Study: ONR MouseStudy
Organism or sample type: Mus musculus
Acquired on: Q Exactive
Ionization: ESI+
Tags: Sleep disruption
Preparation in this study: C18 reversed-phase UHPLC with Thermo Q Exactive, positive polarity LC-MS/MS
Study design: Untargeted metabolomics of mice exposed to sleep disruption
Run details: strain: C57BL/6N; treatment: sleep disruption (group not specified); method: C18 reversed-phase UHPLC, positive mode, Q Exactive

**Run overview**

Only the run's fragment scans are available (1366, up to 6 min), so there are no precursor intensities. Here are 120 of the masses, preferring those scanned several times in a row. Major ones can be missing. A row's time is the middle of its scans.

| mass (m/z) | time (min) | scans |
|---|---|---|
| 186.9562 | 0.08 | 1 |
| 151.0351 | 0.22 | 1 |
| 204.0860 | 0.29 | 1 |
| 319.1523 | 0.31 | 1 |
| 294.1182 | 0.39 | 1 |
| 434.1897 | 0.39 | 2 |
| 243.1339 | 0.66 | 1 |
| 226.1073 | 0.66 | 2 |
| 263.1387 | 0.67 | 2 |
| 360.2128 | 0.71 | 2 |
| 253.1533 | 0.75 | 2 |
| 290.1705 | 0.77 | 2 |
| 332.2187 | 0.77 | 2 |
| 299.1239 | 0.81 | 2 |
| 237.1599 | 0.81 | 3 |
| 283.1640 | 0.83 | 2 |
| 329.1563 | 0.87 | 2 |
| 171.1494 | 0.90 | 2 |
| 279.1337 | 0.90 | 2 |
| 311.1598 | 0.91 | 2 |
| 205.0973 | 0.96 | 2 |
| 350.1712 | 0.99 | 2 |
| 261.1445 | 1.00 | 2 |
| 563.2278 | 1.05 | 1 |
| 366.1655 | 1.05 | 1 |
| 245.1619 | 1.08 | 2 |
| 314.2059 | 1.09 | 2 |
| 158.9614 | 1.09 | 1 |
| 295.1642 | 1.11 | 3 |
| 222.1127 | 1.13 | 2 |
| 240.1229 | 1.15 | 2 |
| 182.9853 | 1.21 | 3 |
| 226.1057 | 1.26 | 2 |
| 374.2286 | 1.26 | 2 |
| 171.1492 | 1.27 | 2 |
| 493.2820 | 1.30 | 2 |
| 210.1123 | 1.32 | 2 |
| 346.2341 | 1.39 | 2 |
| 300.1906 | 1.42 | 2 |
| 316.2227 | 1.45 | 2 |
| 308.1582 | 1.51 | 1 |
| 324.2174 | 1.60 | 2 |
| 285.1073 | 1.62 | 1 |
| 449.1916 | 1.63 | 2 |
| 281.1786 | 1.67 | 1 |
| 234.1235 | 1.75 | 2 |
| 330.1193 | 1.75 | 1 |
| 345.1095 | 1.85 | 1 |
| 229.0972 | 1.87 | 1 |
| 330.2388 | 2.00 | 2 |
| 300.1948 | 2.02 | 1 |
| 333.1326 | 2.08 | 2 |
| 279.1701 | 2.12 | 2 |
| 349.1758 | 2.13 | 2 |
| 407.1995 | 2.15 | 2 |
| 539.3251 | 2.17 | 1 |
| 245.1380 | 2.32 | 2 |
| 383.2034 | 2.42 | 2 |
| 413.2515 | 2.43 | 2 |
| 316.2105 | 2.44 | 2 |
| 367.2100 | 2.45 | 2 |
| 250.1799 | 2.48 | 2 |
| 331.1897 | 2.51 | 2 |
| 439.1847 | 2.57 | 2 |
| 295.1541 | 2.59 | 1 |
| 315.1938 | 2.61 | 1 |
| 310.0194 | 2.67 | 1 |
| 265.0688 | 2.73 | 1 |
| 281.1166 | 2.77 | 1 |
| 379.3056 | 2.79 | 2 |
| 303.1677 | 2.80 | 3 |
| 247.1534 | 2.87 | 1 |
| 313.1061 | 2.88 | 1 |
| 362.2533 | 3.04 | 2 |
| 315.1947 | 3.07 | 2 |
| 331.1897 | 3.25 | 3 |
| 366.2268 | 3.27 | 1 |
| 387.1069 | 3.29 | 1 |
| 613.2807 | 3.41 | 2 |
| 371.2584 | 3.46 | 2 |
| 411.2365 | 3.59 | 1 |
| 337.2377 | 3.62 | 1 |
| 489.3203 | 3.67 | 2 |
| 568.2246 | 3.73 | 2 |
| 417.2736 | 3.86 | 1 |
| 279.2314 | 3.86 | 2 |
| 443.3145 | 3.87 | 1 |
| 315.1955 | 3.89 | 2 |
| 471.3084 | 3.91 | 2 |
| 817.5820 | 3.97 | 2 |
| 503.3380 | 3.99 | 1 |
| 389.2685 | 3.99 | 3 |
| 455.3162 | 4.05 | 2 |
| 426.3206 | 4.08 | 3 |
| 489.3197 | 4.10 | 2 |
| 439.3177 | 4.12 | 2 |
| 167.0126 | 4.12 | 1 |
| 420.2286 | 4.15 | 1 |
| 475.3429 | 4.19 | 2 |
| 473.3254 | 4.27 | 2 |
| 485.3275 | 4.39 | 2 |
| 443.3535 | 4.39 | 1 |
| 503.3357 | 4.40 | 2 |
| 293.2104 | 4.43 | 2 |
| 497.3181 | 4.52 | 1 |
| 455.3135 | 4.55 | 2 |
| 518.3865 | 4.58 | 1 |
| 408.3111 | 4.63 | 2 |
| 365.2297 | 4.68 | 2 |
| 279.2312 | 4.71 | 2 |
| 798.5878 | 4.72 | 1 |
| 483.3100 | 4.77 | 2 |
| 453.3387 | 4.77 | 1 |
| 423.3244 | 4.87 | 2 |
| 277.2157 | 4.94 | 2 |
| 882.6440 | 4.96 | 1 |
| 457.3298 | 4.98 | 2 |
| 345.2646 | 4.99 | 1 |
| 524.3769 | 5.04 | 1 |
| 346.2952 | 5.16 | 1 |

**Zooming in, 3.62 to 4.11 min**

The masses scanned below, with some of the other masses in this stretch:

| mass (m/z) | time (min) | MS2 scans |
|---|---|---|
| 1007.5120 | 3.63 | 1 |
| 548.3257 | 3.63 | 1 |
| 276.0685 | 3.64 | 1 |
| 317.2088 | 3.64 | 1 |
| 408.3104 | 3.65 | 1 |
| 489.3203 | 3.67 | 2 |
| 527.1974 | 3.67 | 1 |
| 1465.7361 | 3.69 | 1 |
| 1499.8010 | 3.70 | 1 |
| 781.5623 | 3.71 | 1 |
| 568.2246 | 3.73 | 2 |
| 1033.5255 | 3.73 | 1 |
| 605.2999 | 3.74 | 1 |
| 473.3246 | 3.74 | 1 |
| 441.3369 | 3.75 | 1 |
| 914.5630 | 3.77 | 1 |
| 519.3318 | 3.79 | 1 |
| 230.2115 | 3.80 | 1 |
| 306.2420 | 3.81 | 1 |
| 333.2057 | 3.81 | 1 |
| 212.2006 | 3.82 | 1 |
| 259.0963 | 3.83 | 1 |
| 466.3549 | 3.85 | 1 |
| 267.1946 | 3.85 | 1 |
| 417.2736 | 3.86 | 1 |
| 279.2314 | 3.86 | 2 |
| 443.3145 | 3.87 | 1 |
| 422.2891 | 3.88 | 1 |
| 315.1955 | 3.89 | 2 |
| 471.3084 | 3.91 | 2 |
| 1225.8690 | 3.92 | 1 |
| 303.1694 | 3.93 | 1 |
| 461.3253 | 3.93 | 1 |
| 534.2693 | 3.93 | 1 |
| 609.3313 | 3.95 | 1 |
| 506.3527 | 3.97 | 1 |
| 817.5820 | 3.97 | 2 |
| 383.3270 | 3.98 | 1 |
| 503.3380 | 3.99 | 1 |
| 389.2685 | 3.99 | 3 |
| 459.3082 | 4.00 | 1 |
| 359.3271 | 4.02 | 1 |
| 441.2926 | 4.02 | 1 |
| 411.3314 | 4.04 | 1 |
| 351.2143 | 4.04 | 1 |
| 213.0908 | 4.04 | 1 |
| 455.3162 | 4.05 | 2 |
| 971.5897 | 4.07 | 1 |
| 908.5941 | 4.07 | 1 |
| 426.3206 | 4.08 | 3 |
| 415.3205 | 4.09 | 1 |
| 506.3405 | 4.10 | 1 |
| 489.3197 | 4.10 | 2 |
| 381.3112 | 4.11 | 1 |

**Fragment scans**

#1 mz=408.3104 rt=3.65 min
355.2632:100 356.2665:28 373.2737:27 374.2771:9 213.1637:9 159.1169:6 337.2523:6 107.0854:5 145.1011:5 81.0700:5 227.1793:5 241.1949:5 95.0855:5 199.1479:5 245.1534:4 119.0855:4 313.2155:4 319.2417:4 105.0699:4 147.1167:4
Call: [M+NH4]+ of C24H38O4; a weak lead is 7alpha-hydroxy-3-oxo-5beta-cholan-24-oate, CC(CCC(=O)O)C1CCC2C3C(O)CC4CC(=O)CCC4(C)C3CCC12C or something close to it. (p = 0.69). Class: Steroids and steroid derivatives.
Assigned peaks: 81.0700: C6H9+; 95.0855: C7H11+; 105.0699: C8H9+; 107.0854: C8H11+; 119.0855: C9H11+; 145.1011: C11H13+; 147.1167: C11H15+; 159.1169: C12H15+; 199.1479: C15H19+; 213.1637: C16H21+; 313.2155: C21H29O2+; 319.2417: C24H31+; 337.2523: C24H33O+; 355.2632: C24H35O2+; 373.2737: C24H37O3+

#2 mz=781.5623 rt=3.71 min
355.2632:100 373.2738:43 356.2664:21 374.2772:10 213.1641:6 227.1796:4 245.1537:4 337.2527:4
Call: Appears at about the same time as scan 1, and the two masses fit one molecule, C24H38O4, as [M+NH4]+ there and [2M+H]+ here. So this ion is probably C48H77O8+.
Assigned peaks: 213.1641: C16H21+; 227.1796: C17H23+; 245.1537: C16H21O2+; 337.2527: C24H33O+; 355.2632: C24H35O2+; 373.2738: C24H37O3+

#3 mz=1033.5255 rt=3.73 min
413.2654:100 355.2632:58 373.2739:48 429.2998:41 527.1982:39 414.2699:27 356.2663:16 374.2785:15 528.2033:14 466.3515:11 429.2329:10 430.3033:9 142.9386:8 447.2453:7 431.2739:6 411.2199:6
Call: Ion formula probably C50H81O22+. This scan alone may not settle the call.

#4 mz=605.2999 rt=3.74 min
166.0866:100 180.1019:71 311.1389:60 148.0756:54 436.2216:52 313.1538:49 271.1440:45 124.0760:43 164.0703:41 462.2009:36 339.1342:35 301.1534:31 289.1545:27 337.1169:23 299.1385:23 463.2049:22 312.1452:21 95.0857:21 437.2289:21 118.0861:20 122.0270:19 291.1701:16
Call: Ion C33H41N4O7+, likely [M+H]+ of C33H40N4O7; structure open. (p = 0.94). Class: Tetrapyrroles and derivatives.
Assigned peaks: 95.0857: C7H11+; 118.0861: C5H12NO2+; 124.0760: C7H10NO+; 148.0756: C9H10NO+; 164.0703: C9H10NO2+; 166.0866: C9H12NO2+; 180.1019: C10H14NO2+; 271.1440: C16H19N2O2+; 289.1545: C16H21N2O3+; 291.1701: C16H23N2O3+; 299.1385: C17H19N2O3+; 301.1534: C17H21N2O3+; 311.1389: C18H19N2O3+; 313.1538: C18H21N2O3+; 337.1169: C19H17N2O4+; 339.1342: C19H19N2O4+; 436.2216: C25H30N3O4+; 437.2289: C22H33N2O7+; 462.2009: C26H28N3O5+

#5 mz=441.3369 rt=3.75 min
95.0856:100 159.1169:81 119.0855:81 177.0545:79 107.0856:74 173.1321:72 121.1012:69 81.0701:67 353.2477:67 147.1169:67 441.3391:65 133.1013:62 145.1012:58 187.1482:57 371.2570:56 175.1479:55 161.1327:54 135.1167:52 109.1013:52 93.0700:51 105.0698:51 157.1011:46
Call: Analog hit: Asiatic Acid | CC1CCC2(C(=O)O)CCC3(C)C(=CCC4C5(C)CC(O)C(O)C(C)(CO)C5CCC43C)C2C1C | [M+H-H2O]+ | delta -30.0106 | -CH2O. That gives C29H45O3+. The link is tentative.
Assigned peaks: 81.0701: C6H9+; 93.0700: C7H9+; 95.0856: C7H11+; 105.0698: C8H9+; 107.0856: C8H11+; 109.1013: C8H13+; 119.0855: C9H11+; 133.1013: C10H13+; 135.1167: C10H15+; 145.1012: C11H13+; 147.1169: C11H15+; 157.1011: C12H13+; 159.1169: C12H15+; 161.1327: C12H17+; 173.1321: C13H17+; 175.1479: C13H19+; 187.1482: C14H19+; 441.3391: precursor

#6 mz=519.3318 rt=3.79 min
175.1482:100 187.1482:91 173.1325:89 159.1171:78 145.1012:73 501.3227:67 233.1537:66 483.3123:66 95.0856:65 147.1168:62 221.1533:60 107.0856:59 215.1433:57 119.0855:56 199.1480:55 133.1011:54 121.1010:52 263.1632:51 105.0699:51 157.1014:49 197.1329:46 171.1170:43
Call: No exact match. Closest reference: Arjungenin, CC1(C)CCC2(C(=O)O)CCC3(C)C(=CCC4C5(C)CC(O)C(O)C(C)(CO)C5CCC43C)C2C1O ([M+H-H2O]+ 487.3418), shifted by +31.9898 (+O2). That gives C30H47O7+. Treat the relationship as a lead only.
Assigned peaks: 95.0856: C7H11+; 105.0699: C8H9+; 119.0855: C9H11+; 133.1011: C10H13+; 145.1012: C11H13+; 147.1168: C11H15+; 157.1014: C12H13+; 159.1171: C12H15+; 171.1170: C13H15+; 173.1325: C13H17+; 175.1482: C13H19+; 187.1482: C14H19+; 197.1329: C15H17+; 199.1480: C15H19+; 221.1533: C14H21O2+; 233.1537: C15H21O2+; 483.3123: C30H43O5+

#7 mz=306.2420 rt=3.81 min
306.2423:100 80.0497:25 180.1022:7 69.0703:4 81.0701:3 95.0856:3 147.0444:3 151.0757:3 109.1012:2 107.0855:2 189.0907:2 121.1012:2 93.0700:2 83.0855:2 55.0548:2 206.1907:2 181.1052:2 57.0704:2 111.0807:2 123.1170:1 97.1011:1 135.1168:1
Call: Ion formula C19H32NO2+; adduct and structure open. (p = 0.98).
Assigned peaks: 55.0548: C4H7+; 57.0704: C4H9+; 69.0703: C5H9+; 80.0497: C5H6N+; 81.0701: C6H9+; 83.0855: C6H11+; 93.0700: C7H9+; 95.0856: C7H11+; 97.1011: C7H13+; 107.0855: C8H11+; 109.1012: C8H13+; 111.0807: C7H11O+; 123.1170: C9H15+; 135.1168: C10H15+; 147.0444: C9H7O2+; 151.0757: C9H11O2+; 180.1022: C10H14NO2+; 206.1907: C14H24N+; 306.2423: precursor

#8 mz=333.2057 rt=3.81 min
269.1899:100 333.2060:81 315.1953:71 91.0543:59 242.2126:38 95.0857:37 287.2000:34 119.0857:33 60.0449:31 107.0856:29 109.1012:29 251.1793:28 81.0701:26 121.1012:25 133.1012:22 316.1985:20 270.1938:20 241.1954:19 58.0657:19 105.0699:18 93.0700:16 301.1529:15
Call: Ion C20H29O4+, likely [M+H]+ of C20H28O4; structure open. (p = 0.81).
Assigned peaks: 81.0701: C6H9+; 91.0543: C7H7+; 93.0700: C7H9+; 95.0857: C7H11+; 105.0699: C8H9+; 107.0856: C8H11+; 109.1012: C8H13+; 119.0857: C9H11+; 133.1012: C10H13+; 241.1954: C18H25+; 251.1793: C19H23+; 269.1899: C19H25O+; 287.2000: C19H27O2+; 315.1953: C20H27O3+; 333.2060: precursor

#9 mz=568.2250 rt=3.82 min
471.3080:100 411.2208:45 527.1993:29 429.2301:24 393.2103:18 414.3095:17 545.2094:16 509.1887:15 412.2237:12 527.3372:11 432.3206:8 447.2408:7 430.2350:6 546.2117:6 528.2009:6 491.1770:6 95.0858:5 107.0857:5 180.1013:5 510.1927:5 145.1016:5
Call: Low-mass fragments fit 107.0857 C8H11+, 95.0858 C7H11+. No formula scored well. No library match.

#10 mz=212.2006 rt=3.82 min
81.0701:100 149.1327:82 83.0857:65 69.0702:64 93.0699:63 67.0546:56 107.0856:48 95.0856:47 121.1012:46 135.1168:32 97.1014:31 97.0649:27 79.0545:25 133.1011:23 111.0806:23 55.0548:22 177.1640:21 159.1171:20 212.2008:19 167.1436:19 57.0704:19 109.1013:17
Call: Ion formula C13H26NO+; adduct and structure open. (p = 1.00).
Assigned peaks: 55.0548: C4H7+; 57.0704: C4H9+; 67.0546: C5H7+; 69.0702: C5H9+; 79.0545: C6H7+; 81.0701: C6H9+; 83.0857: C6H11+; 93.0699: C7H9+; 95.0856: C7H11+; 97.0649: C6H9O+; 97.1014: C7H13+; 107.0856: C8H11+; 109.1013: C8H13+; 111.0806: C7H11O+; 135.1168: C10H15+; 149.1327: C11H17+; 167.1436: C11H19O+; 177.1640: C13H21+; 212.2008: precursor

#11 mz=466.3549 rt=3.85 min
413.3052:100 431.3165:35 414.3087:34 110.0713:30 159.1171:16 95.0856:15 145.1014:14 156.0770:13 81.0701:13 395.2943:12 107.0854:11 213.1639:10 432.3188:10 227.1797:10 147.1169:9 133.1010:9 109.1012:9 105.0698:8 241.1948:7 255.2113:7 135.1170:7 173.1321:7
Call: Ion C27H48NO5+, likely [M+NH4]+ of C27H44O5; structure open. (p = 0.95). Class: Steroids and steroid derivatives.
Candidates for C27H44O5 [M+NH4]+, with the chance of each: CC(=CCCC(C)C1CCC2C3C(O)CC4CC(O)CCC4(C)C3CC(O)C12C)C(=O)O 0.10; CC(CCC(O)C(C)C(=O)O)C1CCC2C3C(O)C=C4CC(O)CCC4(C)C3CCC12C 0.07; none of these 0.83
Assigned peaks: 81.0701: C6H9+; 95.0856: C7H11+; 105.0698: C8H9+; 107.0854: C8H11+; 109.1012: C8H13+; 133.1010: C10H13+; 135.1170: C10H15+; 145.1014: C11H13+; 147.1169: C11H15+; 159.1171: C12H15+; 173.1321: C13H17+; 213.1639: C16H21+; 227.1797: C17H23+; 241.1948: C18H25+; 255.2113: C19H27+; 395.2943: C27H39O2+; 413.3052: C27H41O3+; 431.3165: C27H43O4+

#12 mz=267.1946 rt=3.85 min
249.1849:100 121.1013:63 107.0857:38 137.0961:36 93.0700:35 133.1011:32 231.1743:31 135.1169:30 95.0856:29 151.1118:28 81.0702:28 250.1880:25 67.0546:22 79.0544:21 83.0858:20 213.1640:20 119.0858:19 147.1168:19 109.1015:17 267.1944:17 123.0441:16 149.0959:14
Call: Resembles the [M+H-2H2O]+ spectrum of FA 18:2;O3 (m/z 293.2111); the precursor differs by -C2H2. Ion formula C16H27O3+. The scaffold is a hypothesis.
Assigned peaks: 67.0546: C5H7+; 79.0544: C6H7+; 81.0702: C6H9+; 83.0858: C6H11+; 93.0700: C7H9+; 95.0856: C7H11+; 107.0857: C8H11+; 109.1015: C8H13+; 119.0858: C9H11+; 133.1011: C10H13+; 135.1169: C10H15+; 137.0961: C9H13O+; 147.1168: C11H15+; 149.0959: C10H13O+; 151.1118: C10H15O+; 213.1640: C16H21+; 231.1743: C16H23O+; 249.1849: C16H25O2+; 267.1944: precursor

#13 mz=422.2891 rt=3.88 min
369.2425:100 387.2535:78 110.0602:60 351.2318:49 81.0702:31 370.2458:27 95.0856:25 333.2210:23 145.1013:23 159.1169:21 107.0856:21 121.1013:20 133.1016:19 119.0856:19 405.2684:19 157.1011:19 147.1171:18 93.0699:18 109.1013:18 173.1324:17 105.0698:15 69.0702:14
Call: Ion formula C24H40NO5+; adduct and structure open. (p = 0.91). Class: Steroids and steroid derivatives.
Assigned peaks: 69.0702: C5H9+; 81.0702: C6H9+; 93.0699: C7H9+; 95.0856: C7H11+; 105.0698: C8H9+; 107.0856: C8H11+; 109.1013: C8H13+; 119.0856: C9H11+; 133.1016: C10H13+; 145.1013: C11H13+; 147.1171: C11H15+; 157.1011: C12H13+; 159.1169: C12H15+; 173.1324: C13H17+; 333.2210: C24H29O+; 351.2318: C24H31O2+; 369.2425: C24H33O3+; 387.2535: C24H35O4+

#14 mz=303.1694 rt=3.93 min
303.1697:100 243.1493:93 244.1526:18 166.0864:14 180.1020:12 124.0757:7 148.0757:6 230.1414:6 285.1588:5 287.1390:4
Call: Ion formula C17H23N2O3+; adduct and structure open. (p = 0.99). Class: Tetrapyrroles and derivatives.
Assigned peaks: 124.0757: C7H10NO+; 148.0757: C9H10NO+; 166.0864: C9H12NO2+; 180.1020: C10H14NO2+; 243.1493: C15H19N2O+; 285.1588: C17H21N2O2+; 287.1390: C16H19N2O3+; 303.1697: precursor

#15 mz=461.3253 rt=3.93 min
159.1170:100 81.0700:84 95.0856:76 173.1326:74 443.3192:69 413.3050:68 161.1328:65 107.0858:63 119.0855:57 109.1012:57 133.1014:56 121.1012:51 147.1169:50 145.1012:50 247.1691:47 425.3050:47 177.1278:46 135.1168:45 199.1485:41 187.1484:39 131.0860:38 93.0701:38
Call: Ion formula C28H45O5+; adduct and structure open. (p = 0.99).
Assigned peaks: 81.0700: C6H9+; 93.0701: C7H9+; 95.0856: C7H11+; 107.0858: C8H11+; 109.1012: C8H13+; 119.0855: C9H11+; 131.0860: C10H11+; 133.1014: C10H13+; 135.1168: C10H15+; 145.1012: C11H13+; 147.1169: C11H15+; 159.1170: C12H15+; 161.1328: C12H17+; 173.1326: C13H17+; 177.1278: C12H17O+; 187.1484: C14H19+; 199.1485: C15H19+; 247.1691: C16H23O2+; 413.3050: C27H41O3+; 425.3050: C28H41O3+

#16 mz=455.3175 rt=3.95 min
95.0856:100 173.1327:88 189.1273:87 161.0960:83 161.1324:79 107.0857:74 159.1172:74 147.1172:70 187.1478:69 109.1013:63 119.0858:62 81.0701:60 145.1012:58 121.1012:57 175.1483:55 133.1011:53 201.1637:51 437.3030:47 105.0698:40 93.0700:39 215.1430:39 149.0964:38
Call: Low-mass fragments fit 173.1327 C13H17+, 161.1324 C12H17+, 159.1172 C12H15+, 149.0964 C10H13O+, 147.1172 C11H15+, 145.1012 C11H13+, 133.1011 C10H13+, 119.0858 C9H11+, 109.1013 C8H13+, 107.0857 C8H11+, 105.0698 C8H9+, 95.0856 C7H11+, 93.0700 C7H9+, 81.0701 C6H9+. No formula scored well. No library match.

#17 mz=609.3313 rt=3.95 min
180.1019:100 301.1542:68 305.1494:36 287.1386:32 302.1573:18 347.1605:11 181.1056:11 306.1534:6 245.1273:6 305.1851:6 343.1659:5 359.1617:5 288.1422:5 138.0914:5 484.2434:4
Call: Ion C33H45N4O7+, likely [M+H]+ of C33H44N4O7; structure open. (p = 0.96). Class: Tetrapyrroles and derivatives.
Candidates for C33H44N4O7 [M+H]+, with the chance of each: C=CC1=C(C)C(Cc2[nH]c(Cc3[nH]c(CC4NC(=O)C(C)C4CCO)c(C)c3CCC(=O)O)c(CCC(=O)O)c2C)NC1=O 0.12; none of these 0.88
Assigned peaks: 138.0914: C8H12NO+; 180.1019: C10H14NO2+; 245.1273: C14H17N2O2+; 287.1386: C16H19N2O3+; 301.1542: C17H21N2O3+; 305.1494: C16H21N2O4+; 305.1851: C17H25N2O3+; 343.1659: C19H23N2O4+; 347.1605: C18H23N2O5+; 359.1617: C19H23N2O5+; 484.2434: C26H34N3O6+

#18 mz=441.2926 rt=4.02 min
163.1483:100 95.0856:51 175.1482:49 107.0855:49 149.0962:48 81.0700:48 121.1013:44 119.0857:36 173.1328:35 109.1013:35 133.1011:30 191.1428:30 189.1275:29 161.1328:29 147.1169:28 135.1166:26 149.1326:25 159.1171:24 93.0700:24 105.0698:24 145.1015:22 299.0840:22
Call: Low-mass fragments fit 173.1328 C13H17+, 163.1483 C12H19+, 161.1328 C12H17+, 159.1171 C12H15+, 149.1326 C11H17+, 147.1169 C11H15+, 145.1015 C11H13+, 135.1166 C10H15+, 133.1011 C10H13+, 119.0857 C9H11+, 109.1013 C8H13+, 107.0855 C8H11+, 105.0698 C8H9+, 95.0856 C7H11+, 93.0700 C7H9+, 81.0700 C6H9+. Candidate ion formulas, none certain: C27H41N2OS+ 0.09. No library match.

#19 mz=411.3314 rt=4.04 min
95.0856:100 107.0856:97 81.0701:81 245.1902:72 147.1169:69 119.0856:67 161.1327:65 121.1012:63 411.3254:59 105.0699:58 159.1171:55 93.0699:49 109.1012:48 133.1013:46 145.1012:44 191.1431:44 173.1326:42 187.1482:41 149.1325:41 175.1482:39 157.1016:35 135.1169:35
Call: Candidate ion formulas, none certain: C22H43N4O3+ 0.71. Top candidate: [M+H]+ of C22H42N4O3. Assuming C22H43N4O3+: fragments: 191.1431 C13H19O+, 187.1482 C14H19+, 175.1482 C13H19+, 173.1326 C13H17+, 161.1327 C12H17+, 159.1171 C12H15+, 157.1016 C12H13+, 149.1325 C11H17+, 147.1169 C11H15+, 145.1012 C11H13+, 135.1169 C10H15+, 133.1013 C10H13+, 119.0856 C9H11+, 109.1012 C8H13+, 107.0856 C8H11+, 105.0699 C8H9+, 95.0856 C7H11+, 93.0699 C7H9+, 81.0701 C6H9+. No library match.

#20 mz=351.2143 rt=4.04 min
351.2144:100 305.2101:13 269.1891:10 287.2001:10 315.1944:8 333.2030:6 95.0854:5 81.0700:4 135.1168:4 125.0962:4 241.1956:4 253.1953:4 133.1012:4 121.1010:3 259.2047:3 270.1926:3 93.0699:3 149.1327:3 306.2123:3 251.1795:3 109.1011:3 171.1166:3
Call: Ion C20H31O5+, likely [M+H]+ of C20H30O5; structure open. This scan alone may not settle the call. (p = 0.74).
Assigned peaks: 81.0700: C6H9+; 93.0699: C7H9+; 95.0854: C7H11+; 109.1011: C8H13+; 125.0962: C8H13O+; 133.1012: C10H13+; 135.1168: C10H15+; 149.1327: C11H17+; 171.1166: C13H15+; 241.1956: C18H25+; 251.1795: C19H23+; 253.1953: C19H25+; 259.2047: C18H27O+; 269.1891: C19H25O+; 287.2001: C19H27O2+; 305.2101: C19H29O3+; 315.1944: C20H27O3+; 351.2144: precursor

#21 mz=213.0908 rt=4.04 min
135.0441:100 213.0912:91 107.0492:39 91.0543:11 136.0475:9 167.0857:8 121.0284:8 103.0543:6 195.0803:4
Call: Ion formula C14H13O2+; adduct and structure open. (p = 1.00).
Assigned peaks: 91.0543: C7H7+; 103.0543: C8H7+; 107.0492: C7H7O+; 121.0284: C7H5O2+; 135.0441: C8H7O2+; 167.0857: C13H11+; 195.0803: C14H11O+; 213.0912: precursor

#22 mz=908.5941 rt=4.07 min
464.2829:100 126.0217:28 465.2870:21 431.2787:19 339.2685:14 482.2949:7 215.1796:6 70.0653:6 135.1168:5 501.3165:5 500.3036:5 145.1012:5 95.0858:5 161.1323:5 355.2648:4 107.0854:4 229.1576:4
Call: Low-mass fragments fit 135.1168 C10H15+, 70.0653 C4H8N+. No formula scored well. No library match.

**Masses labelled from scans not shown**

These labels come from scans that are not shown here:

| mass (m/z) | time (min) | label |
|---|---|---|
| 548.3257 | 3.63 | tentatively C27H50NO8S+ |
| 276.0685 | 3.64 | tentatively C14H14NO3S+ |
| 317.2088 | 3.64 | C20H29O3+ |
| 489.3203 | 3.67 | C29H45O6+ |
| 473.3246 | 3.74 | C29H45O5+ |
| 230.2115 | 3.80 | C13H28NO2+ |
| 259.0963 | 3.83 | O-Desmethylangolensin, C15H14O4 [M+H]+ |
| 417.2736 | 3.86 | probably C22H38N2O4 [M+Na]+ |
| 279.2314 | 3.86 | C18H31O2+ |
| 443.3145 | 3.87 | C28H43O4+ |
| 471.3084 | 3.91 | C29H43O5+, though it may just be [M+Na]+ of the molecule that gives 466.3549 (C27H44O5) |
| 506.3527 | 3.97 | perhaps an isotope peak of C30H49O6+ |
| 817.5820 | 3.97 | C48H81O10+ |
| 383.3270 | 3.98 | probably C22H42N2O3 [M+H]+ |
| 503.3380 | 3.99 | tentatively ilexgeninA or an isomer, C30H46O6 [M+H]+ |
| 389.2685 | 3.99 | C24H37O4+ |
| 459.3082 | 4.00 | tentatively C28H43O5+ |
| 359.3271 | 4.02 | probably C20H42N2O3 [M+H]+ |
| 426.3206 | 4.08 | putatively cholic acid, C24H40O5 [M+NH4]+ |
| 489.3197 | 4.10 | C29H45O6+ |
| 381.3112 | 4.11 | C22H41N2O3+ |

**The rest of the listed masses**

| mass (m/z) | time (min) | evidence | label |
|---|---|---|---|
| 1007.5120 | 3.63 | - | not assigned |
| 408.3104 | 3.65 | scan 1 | tentatively 7alpha-hydroxy-3-oxo-5beta-cholan-24-oate or an isomer, C24H38O4 [M+NH4]+ |
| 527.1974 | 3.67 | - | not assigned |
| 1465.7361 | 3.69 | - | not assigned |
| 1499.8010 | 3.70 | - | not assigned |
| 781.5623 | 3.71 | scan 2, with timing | probably [2M+H]+ of the molecule that gives 408.3104 (tentatively 7alpha-hydroxy-3-oxo-5beta-cholan-24-oate or an isomer) |
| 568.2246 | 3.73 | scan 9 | not assigned |
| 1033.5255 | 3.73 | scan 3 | tentatively C50H81O22+ |
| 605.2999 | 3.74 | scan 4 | probably C33H40N4O7 [M+H]+ |
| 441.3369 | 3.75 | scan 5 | C29H45O3+ |
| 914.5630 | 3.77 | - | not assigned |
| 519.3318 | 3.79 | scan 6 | C30H47O7+ |
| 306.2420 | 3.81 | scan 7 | C19H32NO2+ |
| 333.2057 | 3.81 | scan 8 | probably C20H28O4 [M+H]+ |
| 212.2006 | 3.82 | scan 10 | C13H26NO+ |
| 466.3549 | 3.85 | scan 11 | probably C27H44O5 [M+NH4]+ |
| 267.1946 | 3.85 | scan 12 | C16H27O3+ |
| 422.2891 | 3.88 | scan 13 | C24H40NO5+ |
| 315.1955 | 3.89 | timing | probably [M+H-H2O]+ of the molecule that gives 333.2057 (C20H28O4) |
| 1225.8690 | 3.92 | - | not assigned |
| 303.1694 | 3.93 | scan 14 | C17H23N2O3+ |
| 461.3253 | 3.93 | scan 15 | C28H45O5+ |
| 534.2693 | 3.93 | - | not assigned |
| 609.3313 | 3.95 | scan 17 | probably C33H44N4O7 [M+H]+ |
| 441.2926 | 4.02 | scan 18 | not assigned |
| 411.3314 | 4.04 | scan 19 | not assigned |
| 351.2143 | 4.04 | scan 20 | probably C20H30O5 [M+H]+ |
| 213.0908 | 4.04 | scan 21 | C14H13O2+ |
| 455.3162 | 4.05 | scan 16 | not assigned |
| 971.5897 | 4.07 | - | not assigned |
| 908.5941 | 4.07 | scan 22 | not assigned |
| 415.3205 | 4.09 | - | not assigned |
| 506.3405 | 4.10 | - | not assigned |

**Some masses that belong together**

- At 3.65 min, 2 masses probably come from one molecule, tentatively 7alpha-hydroxy-3-oxo-5beta-cholan-24-oate or an isomer (C24H38O4): 408.3104 [M+NH4]+ and 781.5623 [2M+H]+.
- At 3.81 min, 2 masses probably come from one molecule, C20H28O4: 333.2057 [M+H]+ and 315.1955 [M+H-H2O]+.